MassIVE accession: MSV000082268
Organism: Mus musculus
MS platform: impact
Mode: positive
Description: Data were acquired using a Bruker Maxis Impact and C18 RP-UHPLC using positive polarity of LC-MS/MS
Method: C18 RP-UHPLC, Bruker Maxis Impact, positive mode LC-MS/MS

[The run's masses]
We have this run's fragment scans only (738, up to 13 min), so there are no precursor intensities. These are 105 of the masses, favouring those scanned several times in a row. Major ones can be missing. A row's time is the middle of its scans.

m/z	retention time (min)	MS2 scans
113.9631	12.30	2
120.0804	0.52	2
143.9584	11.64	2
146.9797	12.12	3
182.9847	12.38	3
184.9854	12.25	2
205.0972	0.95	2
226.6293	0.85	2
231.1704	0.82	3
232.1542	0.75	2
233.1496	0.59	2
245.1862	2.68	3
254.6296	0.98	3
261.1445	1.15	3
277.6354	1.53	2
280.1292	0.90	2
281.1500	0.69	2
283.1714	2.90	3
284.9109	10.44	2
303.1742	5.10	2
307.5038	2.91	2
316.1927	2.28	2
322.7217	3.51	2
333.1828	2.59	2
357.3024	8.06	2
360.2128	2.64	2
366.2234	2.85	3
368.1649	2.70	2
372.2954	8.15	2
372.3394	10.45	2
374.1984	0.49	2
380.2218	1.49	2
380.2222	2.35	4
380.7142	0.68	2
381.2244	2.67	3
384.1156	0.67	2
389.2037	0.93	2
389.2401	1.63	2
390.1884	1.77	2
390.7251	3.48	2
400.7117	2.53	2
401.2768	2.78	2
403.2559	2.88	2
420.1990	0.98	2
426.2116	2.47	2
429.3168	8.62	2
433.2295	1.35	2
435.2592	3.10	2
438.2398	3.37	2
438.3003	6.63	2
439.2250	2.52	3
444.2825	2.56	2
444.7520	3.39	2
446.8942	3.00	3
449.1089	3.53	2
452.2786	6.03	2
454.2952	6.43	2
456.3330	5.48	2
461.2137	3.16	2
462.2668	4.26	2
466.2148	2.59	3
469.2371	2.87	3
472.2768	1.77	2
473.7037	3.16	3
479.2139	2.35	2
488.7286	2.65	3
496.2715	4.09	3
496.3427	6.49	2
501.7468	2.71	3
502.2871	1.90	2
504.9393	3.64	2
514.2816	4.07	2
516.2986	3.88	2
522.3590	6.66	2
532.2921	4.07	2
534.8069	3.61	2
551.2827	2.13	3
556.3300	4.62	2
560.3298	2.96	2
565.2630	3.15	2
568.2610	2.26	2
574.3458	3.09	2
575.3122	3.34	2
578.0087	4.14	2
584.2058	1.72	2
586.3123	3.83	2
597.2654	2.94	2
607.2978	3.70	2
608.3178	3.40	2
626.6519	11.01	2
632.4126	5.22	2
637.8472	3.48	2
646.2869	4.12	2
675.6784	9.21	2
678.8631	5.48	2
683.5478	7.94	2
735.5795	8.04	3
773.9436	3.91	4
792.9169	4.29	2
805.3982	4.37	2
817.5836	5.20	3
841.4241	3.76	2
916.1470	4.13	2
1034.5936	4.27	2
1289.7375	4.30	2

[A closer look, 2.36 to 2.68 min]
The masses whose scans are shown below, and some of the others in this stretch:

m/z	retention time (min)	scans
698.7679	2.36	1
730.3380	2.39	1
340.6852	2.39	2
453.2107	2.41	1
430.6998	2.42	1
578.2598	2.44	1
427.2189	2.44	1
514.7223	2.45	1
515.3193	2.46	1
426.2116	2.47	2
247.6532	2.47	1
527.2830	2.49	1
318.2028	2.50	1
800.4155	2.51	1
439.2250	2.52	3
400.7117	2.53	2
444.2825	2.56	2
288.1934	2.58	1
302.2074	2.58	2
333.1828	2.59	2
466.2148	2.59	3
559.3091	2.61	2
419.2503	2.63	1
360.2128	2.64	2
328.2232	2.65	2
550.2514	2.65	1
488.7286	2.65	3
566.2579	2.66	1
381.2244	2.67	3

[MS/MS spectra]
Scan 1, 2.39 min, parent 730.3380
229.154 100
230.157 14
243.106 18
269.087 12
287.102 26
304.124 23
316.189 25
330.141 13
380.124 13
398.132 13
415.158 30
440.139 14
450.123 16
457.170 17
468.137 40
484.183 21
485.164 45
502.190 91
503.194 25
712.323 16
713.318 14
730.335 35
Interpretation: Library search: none. No confident formula. Neutral losses: H2O to 712.323.

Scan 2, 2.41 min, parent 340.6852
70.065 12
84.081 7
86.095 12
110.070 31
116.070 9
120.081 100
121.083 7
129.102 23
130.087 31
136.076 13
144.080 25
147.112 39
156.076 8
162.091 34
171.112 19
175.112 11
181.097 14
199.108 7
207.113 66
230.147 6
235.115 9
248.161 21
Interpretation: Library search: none. No confident formula. Low-mass fragments fit 116.070 C5H10NO2+, 86.095 C5H12N+, 84.081 C5H10N+, 70.065 C4H8N+.

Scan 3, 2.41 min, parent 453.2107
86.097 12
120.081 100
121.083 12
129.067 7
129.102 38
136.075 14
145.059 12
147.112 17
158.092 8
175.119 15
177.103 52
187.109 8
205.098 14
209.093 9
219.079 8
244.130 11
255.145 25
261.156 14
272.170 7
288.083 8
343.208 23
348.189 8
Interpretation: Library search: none. No confident formula. Low-mass fragments fit 145.059 C5H9N2O3+, 86.097 C5H12N+.

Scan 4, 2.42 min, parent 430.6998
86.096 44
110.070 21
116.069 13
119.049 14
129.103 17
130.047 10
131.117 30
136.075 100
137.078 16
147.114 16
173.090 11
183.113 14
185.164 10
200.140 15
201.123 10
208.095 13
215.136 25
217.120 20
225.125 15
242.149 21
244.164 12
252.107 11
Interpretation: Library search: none. No confident formula. Low-mass fragments fit 116.069 C5H10NO2+, 86.096 C5H12N+. Often a marker: 86.096 (leucine or isoleucine immonium); isomers are possible.

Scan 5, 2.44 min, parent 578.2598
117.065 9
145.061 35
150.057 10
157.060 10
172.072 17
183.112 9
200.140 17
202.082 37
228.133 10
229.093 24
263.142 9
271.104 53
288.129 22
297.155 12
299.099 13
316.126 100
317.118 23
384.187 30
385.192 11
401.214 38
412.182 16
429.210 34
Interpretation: C22H40N7O9S+; most likely C22H39N7O9S as [M+H]+. No structure assigned. Confidence 0.91.

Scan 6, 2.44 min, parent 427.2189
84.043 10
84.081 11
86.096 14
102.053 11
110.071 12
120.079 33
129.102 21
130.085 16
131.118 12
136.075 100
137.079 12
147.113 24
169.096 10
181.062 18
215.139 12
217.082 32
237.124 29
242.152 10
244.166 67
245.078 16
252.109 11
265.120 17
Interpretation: Ion formula probably C19H31N4O7+. This spectrum alone may not be enough to confirm it. Confidence 0.57.

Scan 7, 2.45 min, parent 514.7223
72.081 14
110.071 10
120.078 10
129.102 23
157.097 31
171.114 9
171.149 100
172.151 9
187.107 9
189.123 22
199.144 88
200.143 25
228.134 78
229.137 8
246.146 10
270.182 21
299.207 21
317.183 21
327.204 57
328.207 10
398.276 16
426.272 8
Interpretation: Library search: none. No confident formula. Low-mass fragments fit 72.081 C4H10N+.

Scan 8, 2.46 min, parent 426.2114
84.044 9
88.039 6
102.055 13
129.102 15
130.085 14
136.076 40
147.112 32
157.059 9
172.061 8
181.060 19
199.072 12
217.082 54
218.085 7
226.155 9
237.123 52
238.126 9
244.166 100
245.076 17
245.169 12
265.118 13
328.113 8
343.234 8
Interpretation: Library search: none. No confident formula. Low-mass fragments fit 102.055 C4H8NO2+, 88.039 C3H6NO2+.

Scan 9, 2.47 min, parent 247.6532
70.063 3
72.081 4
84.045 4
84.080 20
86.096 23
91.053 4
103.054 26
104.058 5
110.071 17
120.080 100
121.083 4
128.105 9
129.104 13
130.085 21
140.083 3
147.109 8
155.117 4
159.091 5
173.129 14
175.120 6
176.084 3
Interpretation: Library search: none. No confident formula.

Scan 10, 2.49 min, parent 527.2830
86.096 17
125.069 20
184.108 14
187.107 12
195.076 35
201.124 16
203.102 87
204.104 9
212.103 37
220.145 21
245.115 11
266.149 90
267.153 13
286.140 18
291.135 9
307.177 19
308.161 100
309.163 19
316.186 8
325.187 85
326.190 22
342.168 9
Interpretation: C23H39N6O8+; most likely C23H38N6O8 as [M+H]+. No structure assigned. Confidence 0.92.
Ranked candidates for C23H38N6O8 [M+H]+:
CC(C)CC(NC(=O)C1CCCN1C(=O)C(N)CC(N)=O)C(=O)N1CCCC1C(=O)NC(CO)C(=O)O (in silico): 7%
CCC(C)C(NC(=O)C1CCCN1C(=O)C(N)CC(N)=O)C(=O)N1CCCC1C(=O)NC(CO)C(=O)O (in silico): 4%
none of these: 89%

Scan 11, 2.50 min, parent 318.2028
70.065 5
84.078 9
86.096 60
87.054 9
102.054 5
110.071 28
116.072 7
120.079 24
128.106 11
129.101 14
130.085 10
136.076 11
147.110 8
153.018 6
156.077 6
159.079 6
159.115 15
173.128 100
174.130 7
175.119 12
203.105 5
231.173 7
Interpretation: C14H28N3O5+; most likely C14H27N3O5 as [M+H]+. No structure assigned. Confidence 0.92.
Ranked candidates for C14H27N3O5 [M+H]+:
Ser-Leu-Val, CC(C)CC(NC(=O)C(N)CO)C(=O)NC(C(=O)O)C(C)C: 19%
Ser-Ile-Val, CCC(C)C(NC(=O)C(N)CO)C(=O)NC(C(=O)O)C(C)C: 11%
none of these: 70%

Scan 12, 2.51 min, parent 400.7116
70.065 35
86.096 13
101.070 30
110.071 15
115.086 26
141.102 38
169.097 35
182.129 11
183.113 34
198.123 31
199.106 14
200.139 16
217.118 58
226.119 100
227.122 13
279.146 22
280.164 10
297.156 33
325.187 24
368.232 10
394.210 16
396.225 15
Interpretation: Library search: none. No confident formula. Low-mass fragments fit 115.086 C5H11N2O+, 101.070 C4H9N2O+, 86.096 C5H12N+, 70.065 C4H8N+. Often a marker: 70.065 (proline immonium); isomers are possible.

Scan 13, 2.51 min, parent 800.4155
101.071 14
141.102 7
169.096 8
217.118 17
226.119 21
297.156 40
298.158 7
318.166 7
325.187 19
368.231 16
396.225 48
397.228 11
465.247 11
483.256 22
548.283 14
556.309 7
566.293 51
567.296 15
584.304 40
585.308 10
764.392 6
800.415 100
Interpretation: Ion formula probably C34H58N9O13+. Confidence 0.69.

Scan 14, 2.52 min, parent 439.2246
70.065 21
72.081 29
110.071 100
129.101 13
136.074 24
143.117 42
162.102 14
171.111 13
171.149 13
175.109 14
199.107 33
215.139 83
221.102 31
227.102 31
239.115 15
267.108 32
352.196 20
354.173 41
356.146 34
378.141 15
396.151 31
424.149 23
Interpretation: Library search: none. Tentative formulas, best first: C25H31N2O5+, score 0.19. Low-mass fragments fit 72.081 C4H10N+, 70.065 C4H8N+. Often a marker: 70.065 (proline immonium); isomers are possible.

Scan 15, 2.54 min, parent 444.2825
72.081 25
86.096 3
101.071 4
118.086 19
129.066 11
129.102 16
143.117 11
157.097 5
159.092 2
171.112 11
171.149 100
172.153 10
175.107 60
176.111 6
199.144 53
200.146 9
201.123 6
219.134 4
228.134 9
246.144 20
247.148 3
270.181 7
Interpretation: C20H38N5O6+; most likely C20H37N5O6 as [M+H]+. No structure assigned. Confidence 0.96. Class: Polypeptides.
Ranked candidates for C20H37N5O6 [M+H]+:
CC(NC(=O)C(NC(=O)C(N)C(C)C)C(C)C)C(=O)NCC(=O)NC(C(=O)O)C(C)C (in silico): 21%
none of these: 79%

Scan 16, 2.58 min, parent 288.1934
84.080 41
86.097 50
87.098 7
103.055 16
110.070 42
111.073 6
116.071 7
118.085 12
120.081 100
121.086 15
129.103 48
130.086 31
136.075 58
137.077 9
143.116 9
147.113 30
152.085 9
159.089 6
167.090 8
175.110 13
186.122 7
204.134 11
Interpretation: C13H26N3O4+; most likely C13H25N3O4 as [M+H]+. No structure assigned. A better scan would help confirm this. Confidence 0.87.
Ranked candidates for C13H25N3O4 [M+H]+:
Gly-Ile-Val, CCC(C)C(NC(=O)CN)C(=O)NC(C(=O)O)C(C)C: 6%
Gly-Val-Ile, CCC(C)C(NC(=O)C(NC(=O)CN)C(C)C)C(=O)O: 5%
none of these: 89%

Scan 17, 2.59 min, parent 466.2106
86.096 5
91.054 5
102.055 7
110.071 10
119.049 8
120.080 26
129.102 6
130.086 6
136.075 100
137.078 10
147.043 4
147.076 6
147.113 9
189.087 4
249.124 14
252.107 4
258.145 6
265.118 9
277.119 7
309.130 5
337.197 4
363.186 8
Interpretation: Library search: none. Tentative formulas, best first: C24H33KN3O4+, score 0.67. Top candidate: [M+K]+ of C24H33N3O4. Low-mass fragments fit 102.055 C4H8NO2+.

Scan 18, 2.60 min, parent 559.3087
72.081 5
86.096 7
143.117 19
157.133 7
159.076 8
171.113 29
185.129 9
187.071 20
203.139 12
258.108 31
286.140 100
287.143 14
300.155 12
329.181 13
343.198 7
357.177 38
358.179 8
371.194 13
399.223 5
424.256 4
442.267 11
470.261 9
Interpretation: C24H43N6O9+; most likely C24H42N6O9 as [M+H]+. No structure assigned. Confidence 0.96. Class: Carboxylic acids and derivatives.

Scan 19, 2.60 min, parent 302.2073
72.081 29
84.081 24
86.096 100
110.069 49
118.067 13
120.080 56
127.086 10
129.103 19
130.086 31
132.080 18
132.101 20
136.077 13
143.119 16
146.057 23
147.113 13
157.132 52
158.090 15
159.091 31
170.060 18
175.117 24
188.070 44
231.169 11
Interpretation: C14H28N3O4+; most likely C14H27N3O4 as [M+H]+. No structure assigned. A better scan would help confirm this. Confidence 0.90.
Ranked candidates for C14H27N3O4 [M+H]+:
Ala-Leu-Val, CC(C)CC(NC(=O)C(C)N)C(=O)NC(C(=O)O)C(C)C: 11%
Ala-Ile-Val, CCC(C)C(NC(=O)C(C)N)C(=O)NC(C(=O)O)C(C)C: 10%
Leu-Ala-Val, CC(C)CC(N)C(=O)NC(C)C(=O)NC(C(=O)O)C(C)C: 3%
none of these: 76%

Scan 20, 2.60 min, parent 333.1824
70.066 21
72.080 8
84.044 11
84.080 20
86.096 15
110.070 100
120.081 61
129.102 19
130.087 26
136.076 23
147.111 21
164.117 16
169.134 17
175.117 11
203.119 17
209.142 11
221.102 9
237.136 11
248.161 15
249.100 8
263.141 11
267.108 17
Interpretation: Ion formula probably C16H26N2NaO4+. This ion alone may not settle the call. Confidence 0.62.

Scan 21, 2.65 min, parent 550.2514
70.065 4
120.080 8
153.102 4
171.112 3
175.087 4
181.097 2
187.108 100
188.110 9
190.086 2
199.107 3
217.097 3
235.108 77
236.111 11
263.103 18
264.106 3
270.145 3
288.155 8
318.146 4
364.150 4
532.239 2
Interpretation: C25H36N5O9+; most likely C25H35N5O9 as [M+H]+. No structure assigned. Confidence 0.98.
Ranked candidates for C25H35N5O9 [M+H]+:
CC(NC(=O)C1CCCN1C(=O)C(NC(=O)C(Cc1ccccc1)NC(=O)C(N)CC(=O)O)C(C)O)C(=O)O (in silico): 21%
none of these: 79%

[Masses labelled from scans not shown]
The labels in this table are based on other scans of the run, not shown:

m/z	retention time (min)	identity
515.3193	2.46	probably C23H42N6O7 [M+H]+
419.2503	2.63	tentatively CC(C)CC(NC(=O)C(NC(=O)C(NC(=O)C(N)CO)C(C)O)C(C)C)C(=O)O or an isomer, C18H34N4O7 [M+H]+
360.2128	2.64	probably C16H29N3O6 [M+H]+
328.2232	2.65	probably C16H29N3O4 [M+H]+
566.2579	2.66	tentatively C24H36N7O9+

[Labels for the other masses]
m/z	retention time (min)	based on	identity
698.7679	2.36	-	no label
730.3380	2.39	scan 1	no label
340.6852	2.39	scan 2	no label
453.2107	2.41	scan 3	no label
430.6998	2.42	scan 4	no label
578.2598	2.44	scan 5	probably C22H39N7O9S [M+H]+
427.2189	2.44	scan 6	tentatively C19H31N4O7+
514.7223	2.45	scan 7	no label
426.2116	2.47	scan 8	no label
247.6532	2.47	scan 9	no label
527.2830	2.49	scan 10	probably C23H38N6O8 [M+H]+
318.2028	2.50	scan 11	probably C14H27N3O5 [M+H]+
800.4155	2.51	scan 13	tentatively C34H58N9O13+
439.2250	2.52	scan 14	no label
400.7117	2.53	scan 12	no label
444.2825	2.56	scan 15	probably C20H37N5O6 [M+H]+
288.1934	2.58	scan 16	probably C13H25N3O4 [M+H]+
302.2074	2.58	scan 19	probably C14H27N3O4 [M+H]+
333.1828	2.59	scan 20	tentatively C16H26N2NaO4+
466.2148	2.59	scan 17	no label
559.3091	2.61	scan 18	probably C24H42N6O9 [M+H]+
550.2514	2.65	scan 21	probably C25H35N5O9 [M+H]+
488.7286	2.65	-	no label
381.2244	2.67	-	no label